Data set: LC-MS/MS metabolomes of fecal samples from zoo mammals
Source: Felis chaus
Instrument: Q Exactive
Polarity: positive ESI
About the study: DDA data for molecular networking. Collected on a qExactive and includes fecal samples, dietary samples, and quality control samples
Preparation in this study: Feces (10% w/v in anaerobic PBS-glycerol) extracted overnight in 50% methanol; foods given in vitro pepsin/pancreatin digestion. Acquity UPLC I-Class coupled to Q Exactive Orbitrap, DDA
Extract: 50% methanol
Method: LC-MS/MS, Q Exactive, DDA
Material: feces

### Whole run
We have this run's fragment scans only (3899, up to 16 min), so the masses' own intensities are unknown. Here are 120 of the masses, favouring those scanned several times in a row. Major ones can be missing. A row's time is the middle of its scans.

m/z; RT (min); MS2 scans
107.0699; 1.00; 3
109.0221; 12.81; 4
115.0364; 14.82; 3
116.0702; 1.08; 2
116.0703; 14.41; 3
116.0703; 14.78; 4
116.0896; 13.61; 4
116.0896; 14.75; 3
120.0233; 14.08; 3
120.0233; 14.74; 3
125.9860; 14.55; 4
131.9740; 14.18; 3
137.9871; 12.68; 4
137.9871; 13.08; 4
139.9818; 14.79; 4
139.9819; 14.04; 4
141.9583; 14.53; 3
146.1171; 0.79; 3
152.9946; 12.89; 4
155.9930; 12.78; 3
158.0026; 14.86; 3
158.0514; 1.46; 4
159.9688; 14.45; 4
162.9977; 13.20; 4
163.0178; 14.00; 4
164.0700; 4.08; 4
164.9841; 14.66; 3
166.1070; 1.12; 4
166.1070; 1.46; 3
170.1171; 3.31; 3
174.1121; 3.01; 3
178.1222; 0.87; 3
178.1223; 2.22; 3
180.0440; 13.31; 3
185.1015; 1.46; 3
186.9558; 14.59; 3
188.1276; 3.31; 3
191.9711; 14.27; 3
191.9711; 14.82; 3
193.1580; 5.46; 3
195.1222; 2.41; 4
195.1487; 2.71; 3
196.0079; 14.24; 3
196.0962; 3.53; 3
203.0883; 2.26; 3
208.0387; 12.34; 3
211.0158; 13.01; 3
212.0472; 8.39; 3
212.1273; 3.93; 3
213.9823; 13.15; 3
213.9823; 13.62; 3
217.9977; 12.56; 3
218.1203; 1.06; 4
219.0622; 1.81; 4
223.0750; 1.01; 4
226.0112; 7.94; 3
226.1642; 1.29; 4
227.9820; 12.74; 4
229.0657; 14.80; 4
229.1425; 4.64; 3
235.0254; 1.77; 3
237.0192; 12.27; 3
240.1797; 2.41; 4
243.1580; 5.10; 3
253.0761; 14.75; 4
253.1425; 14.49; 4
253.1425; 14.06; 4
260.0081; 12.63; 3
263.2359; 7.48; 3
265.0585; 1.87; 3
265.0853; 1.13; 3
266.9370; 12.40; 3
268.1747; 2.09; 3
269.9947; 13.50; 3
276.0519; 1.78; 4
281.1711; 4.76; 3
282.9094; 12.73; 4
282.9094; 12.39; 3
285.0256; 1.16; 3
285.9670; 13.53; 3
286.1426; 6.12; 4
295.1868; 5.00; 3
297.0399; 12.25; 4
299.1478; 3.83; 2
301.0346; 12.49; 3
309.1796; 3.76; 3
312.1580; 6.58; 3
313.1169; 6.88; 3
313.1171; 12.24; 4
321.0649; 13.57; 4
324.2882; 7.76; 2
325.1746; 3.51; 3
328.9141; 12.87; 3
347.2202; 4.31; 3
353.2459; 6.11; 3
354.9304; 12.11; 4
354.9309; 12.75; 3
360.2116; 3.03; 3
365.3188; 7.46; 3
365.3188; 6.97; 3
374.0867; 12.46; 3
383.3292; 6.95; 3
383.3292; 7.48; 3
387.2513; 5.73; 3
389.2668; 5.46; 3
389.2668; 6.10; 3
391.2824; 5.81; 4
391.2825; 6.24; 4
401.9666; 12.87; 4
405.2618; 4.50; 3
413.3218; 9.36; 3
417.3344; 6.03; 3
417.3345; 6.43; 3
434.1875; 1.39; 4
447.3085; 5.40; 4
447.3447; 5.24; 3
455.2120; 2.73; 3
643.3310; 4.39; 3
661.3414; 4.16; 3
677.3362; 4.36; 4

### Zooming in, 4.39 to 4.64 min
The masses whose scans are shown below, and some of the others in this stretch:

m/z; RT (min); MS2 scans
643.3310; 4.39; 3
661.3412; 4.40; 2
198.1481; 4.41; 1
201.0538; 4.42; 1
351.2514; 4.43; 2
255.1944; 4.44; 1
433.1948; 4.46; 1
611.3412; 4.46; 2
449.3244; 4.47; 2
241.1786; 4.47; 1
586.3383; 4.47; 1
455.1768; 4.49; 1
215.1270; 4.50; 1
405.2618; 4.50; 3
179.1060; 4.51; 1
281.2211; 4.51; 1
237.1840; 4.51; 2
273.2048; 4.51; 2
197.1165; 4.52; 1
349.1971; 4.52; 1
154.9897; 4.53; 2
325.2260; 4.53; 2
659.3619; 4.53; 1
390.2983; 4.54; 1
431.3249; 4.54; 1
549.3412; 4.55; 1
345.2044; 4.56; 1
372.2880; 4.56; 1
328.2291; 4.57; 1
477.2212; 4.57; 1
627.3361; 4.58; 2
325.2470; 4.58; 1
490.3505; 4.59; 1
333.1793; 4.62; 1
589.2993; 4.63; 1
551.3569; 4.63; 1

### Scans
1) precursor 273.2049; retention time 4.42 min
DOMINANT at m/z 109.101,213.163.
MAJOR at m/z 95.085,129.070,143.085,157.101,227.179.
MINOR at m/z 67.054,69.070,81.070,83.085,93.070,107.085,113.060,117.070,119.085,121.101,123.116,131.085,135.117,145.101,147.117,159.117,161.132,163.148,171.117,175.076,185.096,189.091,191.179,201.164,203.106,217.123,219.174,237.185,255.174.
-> Best ion formula, uncertain: C15H29O4+. Confidence 0.70.
Peaks: 237.185 C15H25O2+; 219.174 C15H23O+; 201.164 C15H21+; 191.179 C14H23+; 171.117 C13H15+; 163.148 C12H19+; 161.132 C12H17+; 159.117 C12H15+; 157.101 C12H13+; 147.117 C11H15+; 145.101 C11H13+; 143.085 C11H11+; 135.117 C10H15+; 131.085 C10H11+; 129.070 C10H9+; 123.116 C9H15+; 121.101 C9H13+; 119.085 C9H11+; 117.070 C9H9+; 113.060 C6H9O2+; 109.101 C8H13+; 107.085 C8H11+; 95.085 C7H11+; 93.070 C7H9+; 83.085 C6H11+; 81.070 C6H9+; 69.070 C5H9+; 67.054 C5H7+

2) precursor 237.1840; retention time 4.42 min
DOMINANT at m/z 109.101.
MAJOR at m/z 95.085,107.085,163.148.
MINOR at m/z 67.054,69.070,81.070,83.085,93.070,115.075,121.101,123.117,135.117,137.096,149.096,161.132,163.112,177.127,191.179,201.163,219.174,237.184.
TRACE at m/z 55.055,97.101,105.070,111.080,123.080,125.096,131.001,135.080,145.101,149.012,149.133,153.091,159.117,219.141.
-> The ion is C15H25O2+. Confidence 1.00.
Peaks: 237.184 C15H25O2+ (precursor); 219.174 C15H23O+; 201.163 C15H21+; 191.179 C14H23+; 177.127 C12H17O+; 163.148 C12H19+; 163.112 C11H15O+; 161.132 C12H17+; 159.117 C12H15+; 149.133 C11H17+; 149.096 C10H13O+; 137.096 C9H13O+; 135.117 C10H15+; 123.117 C9H15+; 121.101 C9H13+; 115.075 C6H11O2+; 109.101 C8H13+; 107.085 C8H11+; 95.085 C7H11+; 93.070 C7H9+; 83.085 C6H11+; 81.070 C6H9+; 69.070 C5H9+; 67.054 C5H7+

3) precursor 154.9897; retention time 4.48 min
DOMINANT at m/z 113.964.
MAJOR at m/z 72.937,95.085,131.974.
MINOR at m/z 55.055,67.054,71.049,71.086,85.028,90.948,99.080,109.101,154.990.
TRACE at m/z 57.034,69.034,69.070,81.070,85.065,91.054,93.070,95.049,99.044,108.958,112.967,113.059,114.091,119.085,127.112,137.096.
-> Probably not a sample metabolite as such: iron adduct ion, FeC4H7N2O+. Confidence 0.95.

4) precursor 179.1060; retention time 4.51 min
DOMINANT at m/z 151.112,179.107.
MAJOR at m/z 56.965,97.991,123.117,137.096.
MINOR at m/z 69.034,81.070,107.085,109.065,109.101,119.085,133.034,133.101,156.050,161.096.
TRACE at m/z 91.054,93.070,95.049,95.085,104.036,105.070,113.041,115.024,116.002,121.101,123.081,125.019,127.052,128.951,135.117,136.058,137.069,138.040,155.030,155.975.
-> The ion is C11H15O2+. Confidence 1.00.
Peaks: 179.107 C11H15O2+ (precursor); 161.096 C11H13O+; 151.112 C10H15O+; 137.096 C9H13O+; 135.117 C10H15+; 133.101 C10H13+; 123.117 C9H15+; 119.085 C9H11+; 109.101 C8H13+; 109.065 C7H9O+; 107.085 C8H11+; 95.085 C7H11+; 93.070 C7H9+; 81.070 C6H9+; 69.034 C4H5O+

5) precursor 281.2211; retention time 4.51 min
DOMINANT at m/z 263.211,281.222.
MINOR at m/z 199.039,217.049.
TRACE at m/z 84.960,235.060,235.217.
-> The ion is C16H29N2O2+. Confidence 0.97.
Peaks: 281.222 C16H29N2O2+ (precursor); 263.211 C16H27N2O+

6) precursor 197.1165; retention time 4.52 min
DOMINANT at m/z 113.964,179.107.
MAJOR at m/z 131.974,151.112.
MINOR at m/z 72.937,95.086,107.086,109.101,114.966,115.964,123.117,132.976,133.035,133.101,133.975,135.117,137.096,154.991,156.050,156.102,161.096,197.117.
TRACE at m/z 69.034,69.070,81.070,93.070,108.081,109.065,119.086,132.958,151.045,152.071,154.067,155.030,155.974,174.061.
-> The ion is C11H17O3+. Much of the strong signal is not assigned to this ion.

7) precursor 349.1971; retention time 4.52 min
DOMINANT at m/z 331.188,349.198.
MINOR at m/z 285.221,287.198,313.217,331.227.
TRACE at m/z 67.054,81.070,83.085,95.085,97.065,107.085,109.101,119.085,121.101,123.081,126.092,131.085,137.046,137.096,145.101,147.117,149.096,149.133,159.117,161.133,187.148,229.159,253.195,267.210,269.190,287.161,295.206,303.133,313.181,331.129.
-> Best ion formula, uncertain: C18H30NaO5+. Confidence 0.55.
Peaks: 349.198 C18H30NaO5+ (precursor); 331.188 C18H28NaO4+; 287.198 C17H28NaO2+; 287.161 C16H24NaO3+; 149.133 C11H17+; 121.101 C9H13+; 107.085 C8H11+; 97.065 C6H9O+; 95.085 C7H11+; 83.085 C6H11+; 81.070 C6H9+

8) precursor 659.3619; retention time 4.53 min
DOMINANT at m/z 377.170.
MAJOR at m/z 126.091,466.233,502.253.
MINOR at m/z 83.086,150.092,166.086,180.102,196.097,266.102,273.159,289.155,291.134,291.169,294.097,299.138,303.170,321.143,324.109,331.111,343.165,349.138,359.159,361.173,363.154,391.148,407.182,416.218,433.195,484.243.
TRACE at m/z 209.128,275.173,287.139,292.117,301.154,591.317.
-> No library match. No formula scored well. Fragments with one fitting formula: 150.092 C9H12NO+, 126.091 C7H12NO+, 83.086 C6H11+.

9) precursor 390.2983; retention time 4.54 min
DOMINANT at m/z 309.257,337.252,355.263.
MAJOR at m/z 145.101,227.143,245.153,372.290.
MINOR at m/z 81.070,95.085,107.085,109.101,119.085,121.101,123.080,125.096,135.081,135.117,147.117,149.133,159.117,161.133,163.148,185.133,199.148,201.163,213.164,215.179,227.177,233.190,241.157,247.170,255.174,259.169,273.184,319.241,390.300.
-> The ion is C24H40NO3+. Confidence 0.98.
Peaks: 390.300 C24H40NO3+ (precursor); 372.290 C24H38NO2+; 355.263 C24H35O2+; 337.252 C24H33O+; 319.241 C24H31+; 309.257 C23H33+; 273.184 C18H25O2+; 259.169 C17H23O2+; 247.170 C16H23O2+; 245.153 C16H21O2+; 233.190 C16H25O+; 215.179 C16H23+; 213.164 C16H21+; 201.163 C15H21+; 199.148 C15H19+; 185.133 C14H17+; 163.148 C12H19+; 161.133 C12H17+; 159.117 C12H15+; 149.133 C11H17+; 147.117 C11H15+; 145.101 C11H13+; 135.117 C10H15+; 135.081 C9H11O+; 125.096 C8H13O+; 123.080 C8H11O+; 121.101 C9H13+; 119.085 C9H11+; 109.101 C8H13+; 107.085 C8H11+; 95.085 C7H11+; 81.070 C6H9+

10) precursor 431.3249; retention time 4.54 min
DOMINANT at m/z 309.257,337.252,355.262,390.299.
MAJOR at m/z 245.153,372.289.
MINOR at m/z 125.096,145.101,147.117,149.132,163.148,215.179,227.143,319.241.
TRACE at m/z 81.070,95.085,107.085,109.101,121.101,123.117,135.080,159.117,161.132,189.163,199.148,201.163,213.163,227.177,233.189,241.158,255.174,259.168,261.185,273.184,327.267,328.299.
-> The ion is C26H43N2O3+. Another ion of the same compound would help confirm this. Confidence 0.90.
Peaks: 390.299 C24H40NO3+; 372.289 C24H38NO2+; 355.262 C24H35O2+; 337.252 C24H33O+; 319.241 C24H31+; 309.257 C23H33+; 259.168 C17H23O2+; 255.174 C18H23O+; 245.153 C16H21O2+; 241.158 C17H21O+; 227.143 C16H19O+; 215.179 C16H23+; 163.148 C12H19+; 149.132 C11H17+; 147.117 C11H15+; 145.101 C11H13+; 125.096 C8H13O+

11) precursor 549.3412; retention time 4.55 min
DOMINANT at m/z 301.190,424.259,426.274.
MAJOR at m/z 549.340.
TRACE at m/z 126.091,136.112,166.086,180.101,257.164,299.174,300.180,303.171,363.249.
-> Ion C32H45N4O4+, likely [M+H]+ of C32H44N4O4; structure open. Confidence 0.93.
Peaks: 549.340 C32H45N4O4+ (precursor); 426.274 C25H36N3O3+; 424.259 C25H34N3O3+; 301.190 C18H25N2O2+

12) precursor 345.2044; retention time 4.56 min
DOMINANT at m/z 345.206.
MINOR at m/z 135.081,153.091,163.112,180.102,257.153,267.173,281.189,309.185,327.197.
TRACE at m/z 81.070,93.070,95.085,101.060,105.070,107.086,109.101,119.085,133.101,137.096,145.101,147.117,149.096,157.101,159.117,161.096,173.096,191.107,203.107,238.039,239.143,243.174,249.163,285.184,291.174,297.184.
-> Ion C21H29O4+, likely [M+H]+ of C21H28O4; structure open. Confidence 0.85.
Peaks: 345.206 C21H29O4+ (precursor); 309.185 C21H25O2+; 297.184 C20H25O2+; 291.174 C21H23O+; 285.184 C19H25O2+; 281.189 C20H25O+; 267.173 C19H23O+; 257.153 C17H21O2+; 249.163 C19H21+; 243.174 C17H23O+; 239.143 C17H19O+; 203.107 C13H15O2+; 191.107 C12H15O2+; 173.096 C12H13O+; 163.112 C11H15O+; 161.096 C11H13O+; 159.117 C12H15+; 157.101 C12H13+; 153.091 C9H13O2+; 149.096 C10H13O+; 147.117 C11H15+; 145.101 C11H13+; 137.096 C9H13O+; 135.081 C9H11O+; 133.101 C10H13+; 119.085 C9H11+; 109.101 C8H13+; 107.086 C8H11+; 105.070 C8H9+; 101.060 C5H9O2+; 95.085 C7H11+; 93.070 C7H9+; 81.070 C6H9+

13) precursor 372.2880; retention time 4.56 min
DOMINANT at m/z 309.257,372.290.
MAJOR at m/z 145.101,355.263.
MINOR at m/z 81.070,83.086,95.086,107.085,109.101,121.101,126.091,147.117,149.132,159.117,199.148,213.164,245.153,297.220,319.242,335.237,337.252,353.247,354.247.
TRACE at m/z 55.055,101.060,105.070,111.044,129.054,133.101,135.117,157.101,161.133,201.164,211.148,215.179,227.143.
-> The ion is C24H38NO2+. Confidence 0.98.
Peaks: 372.290 C24H38NO2+ (precursor); 355.263 C24H35O2+; 337.252 C24H33O+; 319.242 C24H31+; 309.257 C23H33+; 297.220 C21H29O+; 245.153 C16H21O2+; 227.143 C16H19O+; 215.179 C16H23+; 213.164 C16H21+; 211.148 C16H19+; 201.164 C15H21+; 199.148 C15H19+; 161.133 C12H17+; 159.117 C12H15+; 157.101 C12H13+; 149.132 C11H17+; 147.117 C11H15+; 145.101 C11H13+; 135.117 C10H15+; 133.101 C10H13+; 126.091 C7H12NO+; 121.101 C9H13+; 111.044 C6H7O2+; 109.101 C8H13+; 107.085 C8H11+; 105.070 C8H9+; 101.060 C5H9O2+; 95.086 C7H11+; 83.086 C6H11+; 81.070 C6H9+; 55.055 C4H7+

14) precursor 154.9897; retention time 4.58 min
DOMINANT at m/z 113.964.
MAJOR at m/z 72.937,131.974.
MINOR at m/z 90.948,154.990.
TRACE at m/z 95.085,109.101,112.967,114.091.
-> Likely inorganic or metal-containing ion. Confidence 0.80.

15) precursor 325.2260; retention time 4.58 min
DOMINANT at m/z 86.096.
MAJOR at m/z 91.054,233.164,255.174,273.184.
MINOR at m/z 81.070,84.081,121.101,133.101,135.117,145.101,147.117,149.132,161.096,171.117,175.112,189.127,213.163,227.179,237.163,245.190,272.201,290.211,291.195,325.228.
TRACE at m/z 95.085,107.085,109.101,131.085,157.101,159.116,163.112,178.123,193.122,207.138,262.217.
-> [M]+ of C21H29N2O, probably Denatonium, CC[N+](CC)(CC(=O)Nc1c(C)cccc1C)Cc1ccccc1. Confidence 0.83.
Possible structures for C21H29N2O [M]+ (probability): Denatonium, CC[N+](CC)(CC(=O)Nc1c(C)cccc1C)Cc1ccccc1, p=83%; not listed, p=17%
Peaks: 325.228 C21H29N2O+ (precursor); 272.201 C18H26NO+; 255.174 C18H23O+; 245.190 C17H25O+; 237.163 C18H21+; 233.164 C14H21N2O+; 227.179 C17H23+; 213.163 C16H21+; 189.127 C13H17O+; 178.123 C11H16NO+; 175.112 C12H15O+; 171.117 C13H15+; 161.096 C11H13O+; 159.116 C12H15+; 149.132 C11H17+; 147.117 C11H15+; 145.101 C11H13+; 135.117 C10H15+; 133.101 C10H13+; 131.085 C10H11+; 121.101 C9H13+; 95.085 C7H11+; 91.054 C7H7+ benzyl/tropylium; 86.096 C5H12N+; 84.081 C5H10N+; 81.070 C6H9+

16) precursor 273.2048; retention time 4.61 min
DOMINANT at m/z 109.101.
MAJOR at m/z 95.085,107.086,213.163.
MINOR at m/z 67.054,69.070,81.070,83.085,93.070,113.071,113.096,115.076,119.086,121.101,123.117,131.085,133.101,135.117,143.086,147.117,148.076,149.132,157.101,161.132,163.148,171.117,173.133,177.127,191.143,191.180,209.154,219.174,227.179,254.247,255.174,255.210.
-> Best ion formula, uncertain: C15H29O4+. Confidence 0.70.
Peaks: 219.174 C15H23O+; 209.154 C13H21O2+; 191.180 C14H23+; 191.143 C13H19O+; 177.127 C12H17O+; 173.133 C13H17+; 171.117 C13H15+; 163.148 C12H19+; 161.132 C12H17+; 157.101 C12H13+; 149.132 C11H17+; 147.117 C11H15+; 143.086 C11H11+; 135.117 C10H15+; 133.101 C10H13+; 131.085 C10H11+; 123.117 C9H15+; 121.101 C9H13+; 119.086 C9H11+; 115.076 C6H11O2+; 113.096 C7H13O+; 109.101 C8H13+; 107.086 C8H11+; 95.085 C7H11+; 93.070 C7H9+; 83.085 C6H11+; 81.070 C6H9+; 69.070 C5H9+; 67.054 C5H7+

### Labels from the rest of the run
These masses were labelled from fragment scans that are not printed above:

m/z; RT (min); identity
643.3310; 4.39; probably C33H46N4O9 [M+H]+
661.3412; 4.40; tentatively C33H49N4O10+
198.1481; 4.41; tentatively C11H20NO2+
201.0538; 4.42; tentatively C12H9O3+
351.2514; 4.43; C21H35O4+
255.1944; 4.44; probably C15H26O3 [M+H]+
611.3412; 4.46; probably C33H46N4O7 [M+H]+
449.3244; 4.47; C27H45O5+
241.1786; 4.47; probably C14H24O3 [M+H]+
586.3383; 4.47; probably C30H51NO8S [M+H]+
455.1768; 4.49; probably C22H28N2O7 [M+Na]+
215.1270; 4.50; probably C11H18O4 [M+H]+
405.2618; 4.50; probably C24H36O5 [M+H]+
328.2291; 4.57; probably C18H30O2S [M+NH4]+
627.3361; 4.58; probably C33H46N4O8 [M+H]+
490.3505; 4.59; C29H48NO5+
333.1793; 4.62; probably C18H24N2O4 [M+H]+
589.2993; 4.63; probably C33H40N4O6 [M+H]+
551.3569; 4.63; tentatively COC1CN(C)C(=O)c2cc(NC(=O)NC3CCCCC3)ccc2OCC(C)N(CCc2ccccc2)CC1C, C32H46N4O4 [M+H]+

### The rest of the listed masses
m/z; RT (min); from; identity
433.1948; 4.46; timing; probably [M+H]+ of the molecule that gives 455.1768 (C22H28N2O7)
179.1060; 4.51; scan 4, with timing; probably [M+H-2H2O]+ of the molecule that gives 215.1270 (C11H18O4)
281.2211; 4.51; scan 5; C16H29N2O2+
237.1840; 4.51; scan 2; C15H25O2+
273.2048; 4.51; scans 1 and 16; tentatively C15H29O4+
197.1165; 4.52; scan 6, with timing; probably [M+H-H2O]+ of the molecule that gives 215.1270 (C11H18O4)
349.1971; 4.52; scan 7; tentatively C18H30NaO5+
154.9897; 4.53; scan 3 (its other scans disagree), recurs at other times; probably an iron adduct ion (perhaps background, or a peak's tail)
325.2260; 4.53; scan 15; likely Denatonium, C21H29N2O [M]+, usually a lab contaminant
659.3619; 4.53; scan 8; unknown
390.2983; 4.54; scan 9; C24H40NO3+
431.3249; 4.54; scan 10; probably C26H43N2O3+
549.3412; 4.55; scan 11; probably C32H44N4O4 [M+H]+
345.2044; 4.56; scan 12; probably C21H28O4 [M+H]+
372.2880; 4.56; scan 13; C24H38NO2+
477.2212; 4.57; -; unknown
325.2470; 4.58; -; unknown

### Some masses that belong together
- At 4.49 min, 2 masses probably come from one molecule, C22H28N2O7: 455.1768 [M+Na]+ and 433.1948 [M+H]+.
- At 4.50 min, 3 masses probably come from one molecule, C11H18O4: 215.1270 [M+H]+, 197.1165 [M+H-H2O]+ and 179.1060 [M+H-2H2O]+.